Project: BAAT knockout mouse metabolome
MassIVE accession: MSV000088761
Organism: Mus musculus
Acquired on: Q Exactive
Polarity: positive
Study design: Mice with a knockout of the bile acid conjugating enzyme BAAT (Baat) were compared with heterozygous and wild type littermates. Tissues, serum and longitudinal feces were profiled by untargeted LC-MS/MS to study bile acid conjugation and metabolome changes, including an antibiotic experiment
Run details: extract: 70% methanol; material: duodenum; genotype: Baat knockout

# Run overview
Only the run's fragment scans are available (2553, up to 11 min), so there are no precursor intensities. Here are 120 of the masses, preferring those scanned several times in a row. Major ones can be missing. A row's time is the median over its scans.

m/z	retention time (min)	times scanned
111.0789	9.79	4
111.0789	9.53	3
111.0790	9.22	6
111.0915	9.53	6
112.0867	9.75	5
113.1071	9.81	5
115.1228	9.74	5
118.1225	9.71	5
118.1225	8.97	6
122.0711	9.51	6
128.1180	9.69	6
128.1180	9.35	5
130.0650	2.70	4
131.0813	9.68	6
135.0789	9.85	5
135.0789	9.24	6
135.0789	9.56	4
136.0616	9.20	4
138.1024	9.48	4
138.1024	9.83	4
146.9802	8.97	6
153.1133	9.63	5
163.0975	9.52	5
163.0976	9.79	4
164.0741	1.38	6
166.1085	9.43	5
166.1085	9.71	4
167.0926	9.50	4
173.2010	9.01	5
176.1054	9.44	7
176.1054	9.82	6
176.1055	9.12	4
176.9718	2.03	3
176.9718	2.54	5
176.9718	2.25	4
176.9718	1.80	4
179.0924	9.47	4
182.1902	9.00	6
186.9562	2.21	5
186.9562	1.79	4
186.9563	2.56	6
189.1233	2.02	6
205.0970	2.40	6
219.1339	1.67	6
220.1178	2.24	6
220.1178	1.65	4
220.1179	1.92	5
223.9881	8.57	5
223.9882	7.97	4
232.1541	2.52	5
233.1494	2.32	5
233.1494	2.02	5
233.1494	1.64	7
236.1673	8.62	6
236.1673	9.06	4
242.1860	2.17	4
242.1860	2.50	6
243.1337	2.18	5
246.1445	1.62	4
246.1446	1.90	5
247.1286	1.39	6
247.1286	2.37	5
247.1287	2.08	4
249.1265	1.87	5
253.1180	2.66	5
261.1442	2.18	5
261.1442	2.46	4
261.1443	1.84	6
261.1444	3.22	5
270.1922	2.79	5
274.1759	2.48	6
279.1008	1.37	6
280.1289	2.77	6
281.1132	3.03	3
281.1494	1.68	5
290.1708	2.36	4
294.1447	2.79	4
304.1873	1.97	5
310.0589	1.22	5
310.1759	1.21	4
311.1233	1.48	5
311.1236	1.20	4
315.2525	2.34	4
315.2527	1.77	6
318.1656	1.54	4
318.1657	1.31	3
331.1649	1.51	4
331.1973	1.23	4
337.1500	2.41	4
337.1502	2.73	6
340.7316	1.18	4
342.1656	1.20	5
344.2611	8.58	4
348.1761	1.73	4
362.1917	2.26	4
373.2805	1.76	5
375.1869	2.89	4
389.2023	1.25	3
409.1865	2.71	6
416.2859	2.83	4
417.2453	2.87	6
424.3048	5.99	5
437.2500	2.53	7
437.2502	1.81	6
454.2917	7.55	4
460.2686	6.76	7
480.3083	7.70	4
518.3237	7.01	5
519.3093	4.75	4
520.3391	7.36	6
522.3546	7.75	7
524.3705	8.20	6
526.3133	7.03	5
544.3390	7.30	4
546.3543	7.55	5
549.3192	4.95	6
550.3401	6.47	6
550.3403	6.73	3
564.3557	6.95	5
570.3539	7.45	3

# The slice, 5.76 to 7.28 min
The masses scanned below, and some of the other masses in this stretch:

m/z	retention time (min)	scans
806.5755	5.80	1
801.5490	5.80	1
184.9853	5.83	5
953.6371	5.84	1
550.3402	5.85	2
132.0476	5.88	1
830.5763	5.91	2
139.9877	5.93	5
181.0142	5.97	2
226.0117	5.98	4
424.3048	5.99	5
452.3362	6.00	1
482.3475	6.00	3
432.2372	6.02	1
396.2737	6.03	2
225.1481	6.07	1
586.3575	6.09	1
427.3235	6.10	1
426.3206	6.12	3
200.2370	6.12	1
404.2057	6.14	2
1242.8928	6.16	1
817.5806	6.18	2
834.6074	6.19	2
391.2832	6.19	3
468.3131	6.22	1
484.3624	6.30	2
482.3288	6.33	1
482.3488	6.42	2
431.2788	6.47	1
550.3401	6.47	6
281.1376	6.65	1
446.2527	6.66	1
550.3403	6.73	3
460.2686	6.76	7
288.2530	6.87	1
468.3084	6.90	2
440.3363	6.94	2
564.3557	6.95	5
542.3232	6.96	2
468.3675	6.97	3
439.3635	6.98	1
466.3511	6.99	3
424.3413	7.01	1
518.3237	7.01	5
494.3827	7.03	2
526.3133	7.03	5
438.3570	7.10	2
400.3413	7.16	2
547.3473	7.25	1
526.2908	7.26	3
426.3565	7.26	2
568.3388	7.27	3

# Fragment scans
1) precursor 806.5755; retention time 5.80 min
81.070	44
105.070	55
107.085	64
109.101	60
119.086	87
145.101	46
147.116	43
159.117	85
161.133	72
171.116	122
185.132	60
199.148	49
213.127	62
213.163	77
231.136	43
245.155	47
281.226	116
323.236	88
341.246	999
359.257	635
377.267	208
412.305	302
By mass alone: 171.116 C13H15+, 161.133 C12H17+, 159.117 C12H15+, 119.086 C9H11+, 109.101 C8H13+, 107.085 C8H11+, 105.070 C8H9+. No formula scored well. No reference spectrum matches.

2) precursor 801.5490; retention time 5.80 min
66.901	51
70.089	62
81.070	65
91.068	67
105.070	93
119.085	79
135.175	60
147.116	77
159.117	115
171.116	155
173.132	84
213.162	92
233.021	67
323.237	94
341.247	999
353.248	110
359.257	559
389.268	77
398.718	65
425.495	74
By mass alone: 173.132 C13H17+, 171.116 C13H15+, 159.117 C12H15+, 147.116 C11H15+, 119.085 C9H11+, 105.070 C8H9+, 81.070 C6H9+. No formula scored well. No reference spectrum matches.

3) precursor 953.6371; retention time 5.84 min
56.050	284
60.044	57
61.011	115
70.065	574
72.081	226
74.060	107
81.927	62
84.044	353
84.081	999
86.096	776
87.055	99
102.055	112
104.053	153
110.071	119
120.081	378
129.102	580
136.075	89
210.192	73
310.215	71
By mass alone: 136.075 C8H10NO+, 129.102 C6H13N2O+, 120.081 C8H10N+, 110.071 C5H8N3+, 102.055 C4H8NO2+, 87.055 C3H7N2O+, 86.096 C5H12N+, 84.081 C5H10N+, 84.044 C4H6NO+, 74.060 C3H8NO+, 72.081 C4H10N+, 70.065 C4H8N+, 60.044 C2H6NO+, 56.050 C3H6N+. Possible markers: 120.081 (phenylalanine immonium), 86.096 (leucine or isoleucine immonium), 84.081 (lysine or pipecolate immonium). No formula scored well. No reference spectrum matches.

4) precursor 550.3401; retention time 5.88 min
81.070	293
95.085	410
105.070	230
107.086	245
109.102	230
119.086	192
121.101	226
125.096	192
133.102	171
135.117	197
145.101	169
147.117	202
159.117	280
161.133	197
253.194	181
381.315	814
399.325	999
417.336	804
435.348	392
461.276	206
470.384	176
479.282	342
Ion formula C27H52NO8S+; adduct and structure open. Estimated probability 0.99. Likely class: Steroids and steroid derivatives.
Assigned peaks: 81.070 C6H9+ | 95.085 C7H11+ | 105.070 C8H9+ | 107.086 C8H11+ | 109.102 C8H13+ | 119.086 C9H11+ | 121.101 C9H13+ | 125.096 C8H13O+ | 133.102 C10H13+ | 135.117 C10H15+ | 145.101 C11H13+ | 147.117 C11H15+ | 159.117 C12H15+ | 161.133 C12H17+ | 253.194 C19H25+ | 435.348 C24H51O4S+ | 470.384 C27H52NO5+ | 479.282 C27H43O5S+

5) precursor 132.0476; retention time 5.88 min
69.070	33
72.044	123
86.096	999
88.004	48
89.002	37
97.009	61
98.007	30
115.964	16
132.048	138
By mass alone: 72.044 C3H6NO+. No formula scored well. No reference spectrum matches.

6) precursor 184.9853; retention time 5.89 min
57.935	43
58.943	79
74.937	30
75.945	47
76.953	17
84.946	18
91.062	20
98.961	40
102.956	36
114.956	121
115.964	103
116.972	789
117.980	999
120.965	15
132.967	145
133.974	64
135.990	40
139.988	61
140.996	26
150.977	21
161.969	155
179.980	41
Reads as inorganic or metal-containing ion. Estimated probability 0.80.

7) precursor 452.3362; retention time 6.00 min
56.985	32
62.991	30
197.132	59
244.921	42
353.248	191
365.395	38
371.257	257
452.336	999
Best ion formula, uncertain: C26H46NO5+. Estimated probability 0.81. Likely class: Steroids and steroid derivatives.
Ranked candidates for C26H42O5 [M+NH4]+: CCOC(=O)CCC(C)C1CCC2C3C(=O)CC4CC(O)CCC4(C)C3CC(O)C12C: 27% | something else: 73%
Assigned peaks: 197.132 C15H17+ | 353.248 C24H33O2+ | 371.257 C24H35O3+ | 452.336 C26H46NO5+ precursor

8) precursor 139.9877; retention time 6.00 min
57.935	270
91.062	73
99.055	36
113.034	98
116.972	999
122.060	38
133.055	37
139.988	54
Reads as inorganic or metal-containing ion. This scan alone may not settle the call. Estimated probability 0.78.

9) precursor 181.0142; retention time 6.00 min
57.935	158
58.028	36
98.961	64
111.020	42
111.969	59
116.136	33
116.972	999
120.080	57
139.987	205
Reads as inorganic or metal-containing ion. Estimated probability 0.80.

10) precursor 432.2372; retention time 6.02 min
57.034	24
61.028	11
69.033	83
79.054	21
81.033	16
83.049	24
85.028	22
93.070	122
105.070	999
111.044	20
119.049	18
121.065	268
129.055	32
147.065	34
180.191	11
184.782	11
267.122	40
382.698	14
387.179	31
Best ion formula, uncertain: C24H34NO6+. Estimated probability 0.85.
Assigned peaks: 69.033 C4H5O+ | 93.070 C7H9+ | 105.070 C8H9+ | 121.065 C8H9O+

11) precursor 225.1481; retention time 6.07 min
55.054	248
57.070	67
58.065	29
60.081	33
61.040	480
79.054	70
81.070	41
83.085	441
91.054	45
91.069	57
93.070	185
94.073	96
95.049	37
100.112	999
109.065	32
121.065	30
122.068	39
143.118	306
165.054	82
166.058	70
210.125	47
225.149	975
Best ion formula, uncertain: C13H21O3+. This scan alone may not settle the call.

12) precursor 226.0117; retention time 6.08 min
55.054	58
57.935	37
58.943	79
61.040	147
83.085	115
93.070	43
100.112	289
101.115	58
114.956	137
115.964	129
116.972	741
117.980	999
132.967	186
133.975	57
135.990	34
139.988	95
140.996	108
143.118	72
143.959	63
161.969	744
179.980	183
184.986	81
Reads as inorganic or metal-containing ion. Estimated probability 0.80.

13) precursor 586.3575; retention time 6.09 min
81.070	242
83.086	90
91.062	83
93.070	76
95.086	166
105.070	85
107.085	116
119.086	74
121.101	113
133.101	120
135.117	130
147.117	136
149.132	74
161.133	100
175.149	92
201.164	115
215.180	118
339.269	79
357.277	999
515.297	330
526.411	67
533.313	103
Tentatively chenodeoxycholoyl-24-O-(beta-glucuronate), CC(CCC(=O)OC1OC(C(=O)O)C(O)C(O)C1O)C1CCC2C3C(O)CC4CC(O)CCC4(C)C3CCC12C or a related isomer (C30H48O10, [M+NH4]+). Estimated probability 0.52. Likely class: Steroids and steroid derivatives.
Ranked candidates for C30H48O10 [M+NH4]+: chenodeoxycholoyl-24-O-(beta-glucuronate), CC(CCC(=O)OC1OC(C(=O)O)C(O)C(O)C1O)C1CCC2C3C(O)CC4CC(O)CCC4(C)C3CCC12C: 22% | hyodeoxycholate 6-O-(beta-glucuronate), CC(CCC(=O)O)C1CCC2C3CC(OC4OC(C(=O)O)C(O)C(O)C4O)C4CC(O)CCC4(C)C3CCC12C: 13% | hyodeoxycholoyl-24-O-(beta-glucuronate), CC(CCC(=O)OC1OC(C(=O)O)C(O)C(O)C1O)C1CCC2C3CC(O)C4CC(O)CCC4(C)C3CCC12C: 8% | deoxycholoyl-24-O-(beta-glucuronate), CC(CCC(=O)OC1OC(C(=O)O)C(O)C(O)C1O)C1CCC2C3CCC4CC(O)CCC4(C)C3CC(O)C12C: 8% | CC(CCC(=O)O)C1CCC2C3C(O)CC4CC(OC5OC(C(=O)O)C(O)C(O)C5O)CCC4(C)C3CCC12C: 6% | something else: 43%
Assigned peaks: 81.070 C6H9+ | 83.086 C6H11+ | 93.070 C7H9+ | 95.086 C7H11+ | 105.070 C8H9+ | 107.085 C8H11+ | 119.086 C9H11+ | 121.101 C9H13+ | 133.101 C10H13+ | 135.117 C10H15+ | 147.117 C11H15+ | 149.132 C11H17+ | 161.133 C12H17+ | 175.149 C13H19+ | 201.164 C15H21+ | 357.277 C24H37O2+

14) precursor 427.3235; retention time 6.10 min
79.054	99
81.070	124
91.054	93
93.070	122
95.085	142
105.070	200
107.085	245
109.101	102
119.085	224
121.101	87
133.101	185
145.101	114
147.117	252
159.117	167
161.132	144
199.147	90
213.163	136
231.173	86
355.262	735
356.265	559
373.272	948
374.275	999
Ion formula C24H44NO5+; adduct and structure open. Estimated probability 0.98. Likely class: Steroids and steroid derivatives. The selected precursor is its M+1 isotope peak.

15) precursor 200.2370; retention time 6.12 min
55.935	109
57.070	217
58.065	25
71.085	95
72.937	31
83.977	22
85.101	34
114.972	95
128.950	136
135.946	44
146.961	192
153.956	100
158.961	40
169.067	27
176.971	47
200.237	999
Ion formula C13H30N+; adduct and structure open.

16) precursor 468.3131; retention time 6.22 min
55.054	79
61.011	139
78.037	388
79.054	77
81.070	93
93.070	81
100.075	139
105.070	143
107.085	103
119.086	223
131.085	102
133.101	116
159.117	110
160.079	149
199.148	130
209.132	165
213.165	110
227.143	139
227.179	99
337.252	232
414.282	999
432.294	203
Ion C26H46NO4S+, likely [M+H]+ of C26H45NO4S; structure open. Estimated probability 0.97.
Ranked candidates for C26H45NO4S [M+H]+: CC(CCC(=O)NCCS)C1CCC2C3C(O)CC4CC(O)CCC4(C)C3CC(O)C12C (in silico): 17% | something else: 83%
Assigned peaks: 55.054 C4H7+ | 61.011 C2H5S+ | 78.037 C2H8NS+ | 79.054 C6H7+ | 81.070 C6H9+ | 93.070 C7H9+ | 100.075 C5H10NO+ | 105.070 C8H9+ | 107.085 C8H11+ | 119.086 C9H11+ | 131.085 C10H11+ | 133.101 C10H13+ | 159.117 C12H15+ | 160.079 C7H14NOS+ | 199.148 C15H19+ | 209.132 C16H17+ | 227.143 C16H19O+ | 227.179 C17H23+ | 337.252 C24H33O+ | 414.282 C26H40NOS+

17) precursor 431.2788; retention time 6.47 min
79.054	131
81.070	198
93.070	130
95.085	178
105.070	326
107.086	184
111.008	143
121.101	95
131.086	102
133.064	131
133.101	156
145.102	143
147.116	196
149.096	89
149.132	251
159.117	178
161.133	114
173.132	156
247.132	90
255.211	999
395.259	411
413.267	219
Ion C26H39O5+, likely [M+H]+ of C26H38O5; structure open. Estimated probability 0.82. Likely class: Steroids and steroid derivatives.
Assigned peaks: 79.054 C6H7+ | 81.070 C6H9+ | 93.070 C7H9+ | 95.085 C7H11+ | 105.070 C8H9+ | 107.086 C8H11+ | 111.008 C5H3O3+ | 121.101 C9H13+ | 131.086 C10H11+ | 133.064 C9H9O+ | 133.101 C10H13+ | 145.102 C11H13+ | 147.116 C11H15+ | 149.096 C10H13O+ | 149.132 C11H17+ | 159.117 C12H15+ | 161.133 C12H17+ | 173.132 C13H17+ | 247.132 C15H19O3+ | 255.211 C19H27+ | 395.259 C26H35O3+ | 413.267 C26H37O4+

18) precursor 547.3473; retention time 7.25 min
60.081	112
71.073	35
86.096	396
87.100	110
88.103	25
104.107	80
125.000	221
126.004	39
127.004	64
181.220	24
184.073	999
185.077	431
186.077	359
Formula only (level 4): C27H51N2O7P, [M+H]+.
Assigned peaks: 60.081 C3H10N+ | 86.096 C5H12N+ | 104.107 C5H14NO+ | 125.000 C2H6O4P+ | 184.073 C5H15NO4P+

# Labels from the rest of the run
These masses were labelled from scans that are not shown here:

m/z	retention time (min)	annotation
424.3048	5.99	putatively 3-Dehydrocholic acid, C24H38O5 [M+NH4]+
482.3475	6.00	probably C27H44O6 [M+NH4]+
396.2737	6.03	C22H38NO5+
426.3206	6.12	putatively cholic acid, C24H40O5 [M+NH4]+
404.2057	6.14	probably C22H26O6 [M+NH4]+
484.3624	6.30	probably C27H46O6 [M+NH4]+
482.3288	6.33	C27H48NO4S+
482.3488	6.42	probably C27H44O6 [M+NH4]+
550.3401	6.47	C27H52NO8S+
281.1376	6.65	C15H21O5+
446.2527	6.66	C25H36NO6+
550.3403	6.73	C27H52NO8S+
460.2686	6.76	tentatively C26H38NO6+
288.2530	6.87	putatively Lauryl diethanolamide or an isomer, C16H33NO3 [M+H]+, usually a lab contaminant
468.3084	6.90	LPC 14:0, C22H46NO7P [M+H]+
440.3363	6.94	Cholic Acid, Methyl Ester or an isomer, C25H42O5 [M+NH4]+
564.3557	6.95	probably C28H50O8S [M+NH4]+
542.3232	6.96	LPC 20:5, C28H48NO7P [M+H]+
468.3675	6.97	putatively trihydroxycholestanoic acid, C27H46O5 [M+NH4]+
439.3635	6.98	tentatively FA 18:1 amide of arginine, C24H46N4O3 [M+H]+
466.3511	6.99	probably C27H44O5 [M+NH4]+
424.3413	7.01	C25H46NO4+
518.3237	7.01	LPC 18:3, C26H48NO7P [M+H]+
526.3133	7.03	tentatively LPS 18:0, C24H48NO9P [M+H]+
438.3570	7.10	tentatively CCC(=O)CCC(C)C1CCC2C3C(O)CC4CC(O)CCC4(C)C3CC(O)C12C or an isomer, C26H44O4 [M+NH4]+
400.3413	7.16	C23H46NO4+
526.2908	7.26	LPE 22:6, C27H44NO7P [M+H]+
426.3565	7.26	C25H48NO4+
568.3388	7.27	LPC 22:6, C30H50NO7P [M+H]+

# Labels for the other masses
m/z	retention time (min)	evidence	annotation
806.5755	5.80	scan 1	not assigned
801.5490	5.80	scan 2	not assigned
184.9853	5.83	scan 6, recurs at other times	probably an inorganic or metal-containing ion (perhaps background, or a peak's tail)
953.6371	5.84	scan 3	not assigned
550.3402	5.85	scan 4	C27H52NO8S+
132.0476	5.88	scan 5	not assigned
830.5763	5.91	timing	probably [2M+NH4]+ of the molecule that gives 424.3048 (putatively 3-Dehydrocholic acid)
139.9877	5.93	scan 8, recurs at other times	probably an inorganic or metal-containing ion (perhaps background, or a peak's tail)
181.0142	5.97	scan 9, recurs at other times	probably an inorganic or metal-containing ion (perhaps background, or a peak's tail)
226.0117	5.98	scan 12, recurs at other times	probably an inorganic or metal-containing ion (perhaps background, or a peak's tail)
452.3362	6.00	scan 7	tentatively C26H46NO5+
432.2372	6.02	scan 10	tentatively C24H34NO6+
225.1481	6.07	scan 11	tentatively C13H21O3+
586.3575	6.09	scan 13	tentatively chenodeoxycholoyl-24-O-(beta-glucuronate) or an isomer, C30H48O10 [M+NH4]+
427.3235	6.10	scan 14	perhaps an isotope peak of C24H44NO5+
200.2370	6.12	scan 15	probably C13H30N+
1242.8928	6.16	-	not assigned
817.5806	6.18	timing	probably [2M+H]+ of the molecule that gives 426.3206 (putatively cholic acid)
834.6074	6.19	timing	probably [2M+NH4]+ of the molecule that gives 426.3206 (putatively cholic acid)
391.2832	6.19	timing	probably [M+H-H2O]+ of the molecule that gives 426.3206 (putatively cholic acid)
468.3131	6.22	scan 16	probably C26H45NO4S [M+H]+
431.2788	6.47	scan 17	probably C26H38O5 [M+H]+
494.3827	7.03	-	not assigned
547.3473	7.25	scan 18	probably C27H51N2O7P [M+H]+

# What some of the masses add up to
- At 5.99 min, 2 masses probably come from one molecule, putatively 3-Dehydrocholic acid (C24H38O5): 424.3048 [M+NH4]+ and 830.5763 [2M+NH4]+.
- At 6.12 min, 4 masses probably come from one molecule, putatively cholic acid (C24H40O5): 426.3206 [M+NH4]+, 391.2832 [M+H-H2O]+, 817.5806 [2M+H]+ and 834.6074 [2M+NH4]+.